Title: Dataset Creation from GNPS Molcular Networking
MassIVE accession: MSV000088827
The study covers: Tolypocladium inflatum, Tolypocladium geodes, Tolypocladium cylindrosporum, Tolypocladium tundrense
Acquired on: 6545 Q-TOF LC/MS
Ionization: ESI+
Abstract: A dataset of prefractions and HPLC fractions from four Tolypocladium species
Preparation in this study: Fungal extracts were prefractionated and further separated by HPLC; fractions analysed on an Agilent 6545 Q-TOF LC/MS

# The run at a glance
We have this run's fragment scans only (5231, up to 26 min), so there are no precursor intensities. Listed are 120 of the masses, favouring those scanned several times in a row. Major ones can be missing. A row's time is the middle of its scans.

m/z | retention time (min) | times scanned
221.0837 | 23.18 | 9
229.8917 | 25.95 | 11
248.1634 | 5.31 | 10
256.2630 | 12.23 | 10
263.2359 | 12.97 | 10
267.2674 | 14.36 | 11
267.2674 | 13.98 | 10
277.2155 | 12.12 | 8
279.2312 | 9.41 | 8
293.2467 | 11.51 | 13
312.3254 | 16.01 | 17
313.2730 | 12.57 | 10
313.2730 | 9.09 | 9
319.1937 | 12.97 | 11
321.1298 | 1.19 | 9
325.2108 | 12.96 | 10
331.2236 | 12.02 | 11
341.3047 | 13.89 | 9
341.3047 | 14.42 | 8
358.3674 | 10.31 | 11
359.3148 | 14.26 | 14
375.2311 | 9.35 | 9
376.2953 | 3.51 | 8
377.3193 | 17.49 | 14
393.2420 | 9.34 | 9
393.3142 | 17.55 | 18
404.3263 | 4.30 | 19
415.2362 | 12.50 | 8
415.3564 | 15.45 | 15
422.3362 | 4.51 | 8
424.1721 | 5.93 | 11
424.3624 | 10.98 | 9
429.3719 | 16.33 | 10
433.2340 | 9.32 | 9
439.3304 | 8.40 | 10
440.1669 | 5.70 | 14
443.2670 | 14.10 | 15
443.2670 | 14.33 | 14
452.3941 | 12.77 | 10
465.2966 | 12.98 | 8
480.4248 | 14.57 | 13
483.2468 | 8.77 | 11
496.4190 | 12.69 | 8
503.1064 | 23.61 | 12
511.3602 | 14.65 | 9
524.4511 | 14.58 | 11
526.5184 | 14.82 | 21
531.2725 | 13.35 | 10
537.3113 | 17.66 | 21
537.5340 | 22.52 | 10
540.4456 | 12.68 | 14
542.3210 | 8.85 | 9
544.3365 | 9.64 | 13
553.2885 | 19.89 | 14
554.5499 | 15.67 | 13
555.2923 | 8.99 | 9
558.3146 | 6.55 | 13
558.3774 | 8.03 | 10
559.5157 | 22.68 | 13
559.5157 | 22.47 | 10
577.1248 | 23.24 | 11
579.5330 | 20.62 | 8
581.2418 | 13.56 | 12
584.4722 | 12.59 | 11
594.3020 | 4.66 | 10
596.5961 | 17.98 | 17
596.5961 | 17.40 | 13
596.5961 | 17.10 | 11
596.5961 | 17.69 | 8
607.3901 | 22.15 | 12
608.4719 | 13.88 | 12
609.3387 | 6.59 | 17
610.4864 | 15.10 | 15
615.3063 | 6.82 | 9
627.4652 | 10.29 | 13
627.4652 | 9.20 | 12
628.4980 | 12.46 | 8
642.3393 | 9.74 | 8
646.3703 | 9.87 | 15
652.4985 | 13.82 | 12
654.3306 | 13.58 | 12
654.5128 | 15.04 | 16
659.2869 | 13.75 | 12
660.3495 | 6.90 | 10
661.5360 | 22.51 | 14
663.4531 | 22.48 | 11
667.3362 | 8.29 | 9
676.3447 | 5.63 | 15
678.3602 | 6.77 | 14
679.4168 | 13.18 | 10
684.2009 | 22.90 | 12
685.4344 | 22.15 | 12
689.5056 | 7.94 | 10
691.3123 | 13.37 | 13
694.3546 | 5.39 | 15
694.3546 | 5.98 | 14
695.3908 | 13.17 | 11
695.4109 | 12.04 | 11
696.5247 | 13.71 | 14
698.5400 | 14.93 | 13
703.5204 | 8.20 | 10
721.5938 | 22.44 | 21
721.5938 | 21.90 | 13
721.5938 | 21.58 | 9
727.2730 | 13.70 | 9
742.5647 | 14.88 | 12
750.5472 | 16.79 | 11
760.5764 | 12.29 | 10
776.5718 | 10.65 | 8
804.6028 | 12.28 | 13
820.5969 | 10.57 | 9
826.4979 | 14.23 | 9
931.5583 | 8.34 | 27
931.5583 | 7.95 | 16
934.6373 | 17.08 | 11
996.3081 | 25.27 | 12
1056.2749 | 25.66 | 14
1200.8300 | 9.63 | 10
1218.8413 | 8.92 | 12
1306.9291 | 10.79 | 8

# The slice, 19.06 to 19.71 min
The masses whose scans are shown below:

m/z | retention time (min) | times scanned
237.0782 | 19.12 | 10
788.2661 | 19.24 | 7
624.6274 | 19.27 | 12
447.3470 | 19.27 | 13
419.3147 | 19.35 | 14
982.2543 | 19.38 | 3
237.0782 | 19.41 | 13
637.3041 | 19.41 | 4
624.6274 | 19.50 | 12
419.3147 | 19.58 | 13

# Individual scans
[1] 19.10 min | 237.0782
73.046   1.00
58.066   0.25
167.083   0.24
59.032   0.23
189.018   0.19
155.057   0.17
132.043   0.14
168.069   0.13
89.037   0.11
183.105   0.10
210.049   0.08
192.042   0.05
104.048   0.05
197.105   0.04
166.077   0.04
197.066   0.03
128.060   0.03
Reads as siloxane background ion. This scan alone may not settle the call. (p = 0.93)

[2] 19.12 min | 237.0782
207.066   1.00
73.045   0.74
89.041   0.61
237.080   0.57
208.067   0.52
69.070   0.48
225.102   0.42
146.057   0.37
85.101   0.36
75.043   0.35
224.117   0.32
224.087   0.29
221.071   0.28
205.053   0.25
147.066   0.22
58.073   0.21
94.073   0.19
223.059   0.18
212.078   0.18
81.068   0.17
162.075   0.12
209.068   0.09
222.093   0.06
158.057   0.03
Reads as siloxane background ion. This scan alone may not settle the call. (p = 0.93)

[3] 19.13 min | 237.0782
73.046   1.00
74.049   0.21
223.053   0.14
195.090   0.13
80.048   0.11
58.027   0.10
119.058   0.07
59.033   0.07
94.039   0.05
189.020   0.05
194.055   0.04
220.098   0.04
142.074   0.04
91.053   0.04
Reads as siloxane background ion. This scan alone may not settle the call. (p = 0.93)

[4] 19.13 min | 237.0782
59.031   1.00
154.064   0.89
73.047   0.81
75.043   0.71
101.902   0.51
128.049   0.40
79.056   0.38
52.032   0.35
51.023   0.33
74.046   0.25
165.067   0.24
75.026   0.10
Reads as siloxane background ion. This scan alone may not settle the call. (p = 0.93)

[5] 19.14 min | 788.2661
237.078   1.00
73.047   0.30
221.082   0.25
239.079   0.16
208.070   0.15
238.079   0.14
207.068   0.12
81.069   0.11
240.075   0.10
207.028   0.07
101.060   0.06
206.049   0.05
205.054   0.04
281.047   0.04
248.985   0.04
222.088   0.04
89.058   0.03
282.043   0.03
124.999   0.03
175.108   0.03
Small ions: 101.060 C5H9O2+, 81.069 C6H9+. No formula scored well. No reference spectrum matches.

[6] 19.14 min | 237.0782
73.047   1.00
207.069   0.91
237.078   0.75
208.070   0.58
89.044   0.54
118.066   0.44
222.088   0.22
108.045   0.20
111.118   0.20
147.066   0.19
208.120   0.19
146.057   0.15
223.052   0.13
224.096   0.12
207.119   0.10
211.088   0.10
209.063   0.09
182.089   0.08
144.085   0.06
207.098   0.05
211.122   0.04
Reads as magnesium adduct ion (MgC9H15N3OS+). (p = 0.54)

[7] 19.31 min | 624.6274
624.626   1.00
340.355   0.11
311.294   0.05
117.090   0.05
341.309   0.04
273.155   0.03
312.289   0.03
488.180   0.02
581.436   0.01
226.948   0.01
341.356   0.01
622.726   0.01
The ion is C40H82NO3+. (p = 0.91).
Assigned peaks:
  624.626 = precursor
  340.355 = C22H46NO+
  312.289 = C19H38NO2+
  311.294 = C20H39O2+

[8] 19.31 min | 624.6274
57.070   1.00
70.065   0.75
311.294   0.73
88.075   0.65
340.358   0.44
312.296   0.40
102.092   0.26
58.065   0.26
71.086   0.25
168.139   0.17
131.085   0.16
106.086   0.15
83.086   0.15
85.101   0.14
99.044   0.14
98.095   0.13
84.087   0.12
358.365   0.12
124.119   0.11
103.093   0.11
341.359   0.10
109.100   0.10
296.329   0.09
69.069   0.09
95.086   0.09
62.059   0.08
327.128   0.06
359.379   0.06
The ion is C40H82NO3+. (p = 0.99).
Possible structures for C40H81NO3 [M+H]+ (probability):
  2-[2-hydroxyethyl(octadecyl)amino]ethyl octadecanoate, CCCCCCCCCCCCCCCCCCN(CCO)CCOC(=O)CCCCCCCCCCCCCCCCC (0.48)
  none of these (0.52)
Assigned peaks:
  358.365 = C22H48NO2+
  340.358 = C22H46NO+
  311.294 = C20H39O2+
  296.329 = C20H42N+
  168.139 = C10H18NO+
  131.085 = C10H11+
  109.100 = C8H13+
  106.086 = C4H12NO2+
  102.092 = C5H12NO+
  99.044 = C5H7O2+
  98.095 = C6H12N+
  95.086 = C7H11+
  88.075 = C4H10NO+
  85.101 = C6H13+
  83.086 = C6H11+
  71.086 = C5H11+
  70.065 = C4H8N+
  69.069 = C5H9+
  62.059 = C2H8NO+
  58.065 = C3H8N+
  57.070 = C4H9+

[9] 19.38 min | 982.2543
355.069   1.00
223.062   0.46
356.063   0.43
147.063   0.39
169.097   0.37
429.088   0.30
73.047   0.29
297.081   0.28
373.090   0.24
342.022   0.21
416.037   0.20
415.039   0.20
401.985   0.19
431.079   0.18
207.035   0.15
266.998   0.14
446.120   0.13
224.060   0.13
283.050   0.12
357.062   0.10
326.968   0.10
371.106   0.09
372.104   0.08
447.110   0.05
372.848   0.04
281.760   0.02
Reads as siloxane background ion. This scan alone may not settle the call. (p = 0.93)

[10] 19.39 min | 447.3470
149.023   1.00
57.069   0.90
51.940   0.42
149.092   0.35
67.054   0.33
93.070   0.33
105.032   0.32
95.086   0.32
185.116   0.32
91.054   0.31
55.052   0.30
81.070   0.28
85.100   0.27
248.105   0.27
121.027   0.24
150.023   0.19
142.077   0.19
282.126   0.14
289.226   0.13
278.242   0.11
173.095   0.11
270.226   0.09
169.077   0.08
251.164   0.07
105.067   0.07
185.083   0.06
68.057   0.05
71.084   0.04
Likely formula C28H46O4 ([M+H]+, ion C28H47O4+). (p = 0.90).
Possible structures for C28H46O4 [M+H]+ (probability):
  Didecyl phthalate, CCCCCCCCCCOC(=O)c1ccccc1C(=O)OCCCCCCCCCC (0.13)
  none of these (0.87)
Assigned peaks:
  251.164 = C15H23O3+
  185.116 = C10H17O3+
  173.095 = C12H13O+
  149.023 = C8H5O3+
  142.077 = C11H10+•
  93.070 = C7H9+
  91.054 = C7H7+
  81.070 = C6H9+
  67.054 = C5H7+
  57.069 = C4H9+

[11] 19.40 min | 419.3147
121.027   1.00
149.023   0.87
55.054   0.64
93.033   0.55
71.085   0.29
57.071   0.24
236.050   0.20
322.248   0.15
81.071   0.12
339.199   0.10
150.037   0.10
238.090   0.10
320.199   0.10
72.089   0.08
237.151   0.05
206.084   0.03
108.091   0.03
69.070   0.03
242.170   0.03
Likely formula C26H42O4 ([M+H]+, ion C26H43O4+). (p = 0.90). Class: Benzene and substituted derivatives.
Possible structures for C26H42O4 [M+H]+ (probability):
  Diisononyl phthalate, CC(C)CCCCCCOC(=O)c1ccccc1C(=O)OCCCCCCC(C)C (0.21)
  CC(C)CCCCCCCCOC(=O)c1ccccc1C(=O)OCCCCC(C)C (0.07)
  Octyl decyl phthalate, CCCCCCCCCCOC(=O)c1ccccc1C(=O)OCCCCCCCC (0.05)
  CC(C)CCCCCCCOC(=O)c1ccccc1C(=O)OCCCCCC(C)C (0.04)
  none of these (0.63)
Assigned peaks:
  149.023 = C8H5O3+
  93.033 = C6H5O+
  81.071 = C6H9+
  71.085 = C5H11+
  57.071 = C4H9+
  55.054 = C4H7+

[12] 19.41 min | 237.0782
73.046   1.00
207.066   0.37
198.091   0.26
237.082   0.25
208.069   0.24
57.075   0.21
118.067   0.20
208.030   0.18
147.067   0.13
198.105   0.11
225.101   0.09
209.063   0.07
Reads as siloxane background ion. This scan alone may not settle the call. (p = 0.93)

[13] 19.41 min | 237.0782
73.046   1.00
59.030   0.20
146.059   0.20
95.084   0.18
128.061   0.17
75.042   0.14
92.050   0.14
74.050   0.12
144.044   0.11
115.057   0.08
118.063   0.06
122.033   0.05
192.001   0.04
Reads as siloxane background ion. This scan alone may not settle the call. (p = 0.93)

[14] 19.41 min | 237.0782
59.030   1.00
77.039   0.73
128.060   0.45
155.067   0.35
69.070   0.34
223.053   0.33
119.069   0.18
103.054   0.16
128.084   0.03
Reads as siloxane background ion. This scan alone may not settle the call. (p = 0.93)

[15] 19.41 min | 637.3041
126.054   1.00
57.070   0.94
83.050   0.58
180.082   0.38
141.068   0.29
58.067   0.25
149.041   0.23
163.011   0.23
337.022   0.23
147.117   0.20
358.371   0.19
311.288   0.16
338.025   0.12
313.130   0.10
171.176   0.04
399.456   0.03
Small ions: 147.117 C11H15+, 57.070 C4H9+. No formula scored well. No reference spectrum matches.

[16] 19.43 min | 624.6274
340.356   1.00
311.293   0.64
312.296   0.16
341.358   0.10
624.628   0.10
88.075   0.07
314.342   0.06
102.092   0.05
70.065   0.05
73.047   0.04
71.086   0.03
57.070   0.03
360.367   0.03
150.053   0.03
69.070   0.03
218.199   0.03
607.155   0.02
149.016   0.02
Tentatively 2-[2-hydroxyethyl(octadecyl)amino]ethyl octadecanoate, CCCCCCCCCCCCCCCCCCN(CCO)CCOC(=O)CCCCCCCCCCCCCCCCC or a related isomer (C40H81NO3, [M+H]+). (p = 0.70).
Assigned peaks:
  624.628 = precursor
  340.356 = C22H46NO+
  314.342 = C20H44NO+
  311.293 = C20H39O2+
  88.075 = C4H10NO+
  70.065 = C4H8N+

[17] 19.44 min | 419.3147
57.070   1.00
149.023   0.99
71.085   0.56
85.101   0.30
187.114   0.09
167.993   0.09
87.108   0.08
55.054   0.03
Ranked ion formulas (unconfirmed): C26H43O4+, score 0.77. Assuming C26H43O4+: assigned product ions: 149.023 C8H5O3+, 85.101 C6H13+, 71.085 C5H11+, 57.070 C4H9+. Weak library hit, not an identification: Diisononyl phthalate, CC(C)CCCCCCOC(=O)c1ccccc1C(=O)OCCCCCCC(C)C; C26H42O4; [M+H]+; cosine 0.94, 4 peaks.

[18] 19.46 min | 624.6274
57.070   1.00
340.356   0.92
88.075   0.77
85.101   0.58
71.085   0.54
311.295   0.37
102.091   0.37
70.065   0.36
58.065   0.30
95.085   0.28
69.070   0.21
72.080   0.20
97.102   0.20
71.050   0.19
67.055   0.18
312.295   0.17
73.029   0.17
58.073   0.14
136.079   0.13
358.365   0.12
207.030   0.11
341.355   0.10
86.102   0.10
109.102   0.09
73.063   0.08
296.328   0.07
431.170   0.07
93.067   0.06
The ion is C40H82NO3+. (p = 0.99).
Possible structures for C40H81NO3 [M+H]+ (probability):
  2-[2-hydroxyethyl(octadecyl)amino]ethyl octadecanoate, CCCCCCCCCCCCCCCCCCN(CCO)CCOC(=O)CCCCCCCCCCCCCCCCC (0.48)
  none of these (0.52)
Assigned peaks:
  340.356 = C22H46NO+
  311.295 = C20H39O2+
  109.102 = C8H13+
  102.091 = C5H12NO+
  97.102 = C7H13+
  95.085 = C7H11+
  88.075 = C4H10NO+
  85.101 = C6H13+
  73.029 = C3H5O2+
  71.085 = C5H11+
  70.065 = C4H8N+
  69.070 = C5H9+
  67.055 = C5H7+
  58.065 = C3H8N+
  57.070 = C4H9+

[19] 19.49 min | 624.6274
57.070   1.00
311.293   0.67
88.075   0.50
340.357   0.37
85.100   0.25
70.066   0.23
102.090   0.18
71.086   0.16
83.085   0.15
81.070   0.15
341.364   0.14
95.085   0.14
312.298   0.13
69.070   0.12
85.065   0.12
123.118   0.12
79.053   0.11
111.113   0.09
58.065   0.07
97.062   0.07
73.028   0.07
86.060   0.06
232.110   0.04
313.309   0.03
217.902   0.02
The ion is C40H82NO3+. (p = 0.99).
Possible structures for C40H81NO3 [M+H]+ (probability):
  2-[2-hydroxyethyl(octadecyl)amino]ethyl octadecanoate, CCCCCCCCCCCCCCCCCCN(CCO)CCOC(=O)CCCCCCCCCCCCCCCCC (0.48)
  none of these (0.52)
Assigned peaks:
  340.357 = C22H46NO+
  311.293 = C20H39O2+
  102.090 = C5H12NO+
  95.085 = C7H11+
  88.075 = C4H10NO+
  86.060 = C4H8NO+
  85.065 = C5H9O+
  83.085 = C6H11+
  81.070 = C6H9+
  73.028 = C3H5O2+
  71.086 = C5H11+
  70.066 = C4H8N+
  69.070 = C5H9+
  58.065 = C3H8N+
  57.070 = C4H9+

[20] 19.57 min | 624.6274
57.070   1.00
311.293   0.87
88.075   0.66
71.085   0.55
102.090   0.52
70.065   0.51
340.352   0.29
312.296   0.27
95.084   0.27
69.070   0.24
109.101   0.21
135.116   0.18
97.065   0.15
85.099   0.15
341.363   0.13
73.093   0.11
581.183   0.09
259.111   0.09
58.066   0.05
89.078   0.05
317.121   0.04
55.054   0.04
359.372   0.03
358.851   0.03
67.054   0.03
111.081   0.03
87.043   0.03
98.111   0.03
The ion is C40H82NO3+. (p = 0.99).
Possible structures for C40H81NO3 [M+H]+ (probability):
  2-[2-hydroxyethyl(octadecyl)amino]ethyl octadecanoate, CCCCCCCCCCCCCCCCCCN(CCO)CCOC(=O)CCCCCCCCCCCCCCCCC (0.48)
  none of these (0.52)
Assigned peaks:
  311.293 = C20H39O2+
  135.116 = C10H15+
  109.101 = C8H13+
  102.090 = C5H12NO+
  97.065 = C6H9O+
  88.075 = C4H10NO+
  71.085 = C5H11+
  70.065 = C4H8N+
  69.070 = C5H9+
  57.070 = C4H9+

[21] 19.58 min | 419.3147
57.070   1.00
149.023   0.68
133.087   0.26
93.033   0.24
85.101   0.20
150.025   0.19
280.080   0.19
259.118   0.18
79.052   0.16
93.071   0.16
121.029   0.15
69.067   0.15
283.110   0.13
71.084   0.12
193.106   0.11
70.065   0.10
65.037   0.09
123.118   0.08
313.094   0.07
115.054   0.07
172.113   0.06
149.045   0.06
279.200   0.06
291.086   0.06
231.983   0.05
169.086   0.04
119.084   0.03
Likely formula C26H42O4 ([M+H]+, ion C26H43O4+). (p = 0.94). Class: Benzene and substituted derivatives.
Possible structures for C26H42O4 [M+H]+ (probability):
  Diisononyl phthalate, CC(C)CCCCCCOC(=O)c1ccccc1C(=O)OCCCCCCC(C)C (0.10)
  Octyl decyl phthalate, CCCCCCCCCCOC(=O)c1ccccc1C(=O)OCCCCCCCC (0.04)
  CC(C)CCCCCCCOC(=O)c1ccccc1C(=O)OCCCCCC(C)C (0.04)
  none of these (0.82)
Assigned peaks:
  149.023 = C8H5O3+
  121.029 = C7H5O2+
  115.054 = C9H7+
  93.071 = C7H9+
  93.033 = C6H5O+
  85.101 = C6H13+
  57.070 = C4H9+

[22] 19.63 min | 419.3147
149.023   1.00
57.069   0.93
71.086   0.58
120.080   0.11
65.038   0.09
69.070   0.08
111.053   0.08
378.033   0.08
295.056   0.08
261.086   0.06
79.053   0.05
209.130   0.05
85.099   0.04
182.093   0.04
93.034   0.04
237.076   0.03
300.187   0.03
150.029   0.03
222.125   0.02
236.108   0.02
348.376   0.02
C26H42O4, seen as [M+H]+. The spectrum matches Diisononyl phthalate, CC(C)CCCCCCOC(=O)c1ccccc1C(=O)OCCCCCCC(C)C (MSI level 2). A positional isomer or stereoisomer could give the same spectrum.
Assigned peaks:
  149.023 = C8H5O3+
  93.034 = C6H5O+
  71.086 = C5H11+
  65.038 = C5H5+
  57.069 = C4H9+

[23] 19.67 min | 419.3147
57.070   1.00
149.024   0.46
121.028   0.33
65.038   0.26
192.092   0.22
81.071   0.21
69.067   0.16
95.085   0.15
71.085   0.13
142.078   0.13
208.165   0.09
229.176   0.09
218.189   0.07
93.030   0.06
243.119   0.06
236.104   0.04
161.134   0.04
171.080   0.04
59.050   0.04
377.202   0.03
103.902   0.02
Likely formula C26H42O4 ([M+H]+, ion C26H43O4+). (p = 0.92). Class: Benzene and substituted derivatives.
Possible structures for C26H42O4 [M+H]+ (probability):
  Diisononyl phthalate, CC(C)CCCCCCOC(=O)c1ccccc1C(=O)OCCCCCCC(C)C (0.25)
  Bis(3,5,5-trimethylhexyl) phthalate, CC(CCOC(=O)c1ccccc1C(=O)OCCC(C)CC(C)(C)C)CC(C)(C)C (0.09)
  CC(C)CCCCCCCCOC(=O)c1ccccc1C(=O)OCCCCC(C)C (0.09)
  CC(C)CCCCCCCOC(=O)c1ccccc1C(=O)OCCCCCC(C)C (0.07)
  Octyl decyl phthalate, CCCCCCCCCCOC(=O)c1ccccc1C(=O)OCCCCCCCC (0.05)
  none of these (0.45)
Assigned peaks:
  192.092 = C15H12+•
  171.080 = C12H11O+
  149.024 = C8H5O3+
  142.078 = C11H10+•
  121.028 = C7H5O2+
  95.085 = C7H11+
  71.085 = C5H11+
  65.038 = C5H5+
  57.070 = C4H9+

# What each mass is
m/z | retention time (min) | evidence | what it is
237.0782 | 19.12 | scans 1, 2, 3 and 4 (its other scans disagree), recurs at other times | probably a siloxane background ion (perhaps background, or a peak's tail)
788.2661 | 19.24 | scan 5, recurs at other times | unknown (perhaps background, or a peak's tail)
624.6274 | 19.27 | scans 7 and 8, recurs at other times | C40H82NO3+ (perhaps background, or a peak's tail)
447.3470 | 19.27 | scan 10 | probably C28H46O4 [M+H]+
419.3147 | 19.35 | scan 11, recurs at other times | probably C26H42O4 [M+H]+ (perhaps background, or a peak's tail)
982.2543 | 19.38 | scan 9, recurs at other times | probably a siloxane background ion (perhaps background, or a peak's tail)
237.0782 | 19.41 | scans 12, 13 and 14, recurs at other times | probably a siloxane background ion (perhaps background, or a peak's tail)
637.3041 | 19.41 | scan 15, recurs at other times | unknown (perhaps background, or a peak's tail)
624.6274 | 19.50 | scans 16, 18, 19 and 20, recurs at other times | tentatively 2-[2-hydroxyethyl(octadecyl)amino]ethyl octadecanoate or an isomer, C40H81NO3 [M+H]+, usually a lab contaminant (perhaps background, or a peak's tail)
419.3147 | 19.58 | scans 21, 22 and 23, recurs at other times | putatively Diisononyl phthalate or an isomer, C26H42O4 [M+H]+, usually a lab contaminant (perhaps background, or a peak's tail)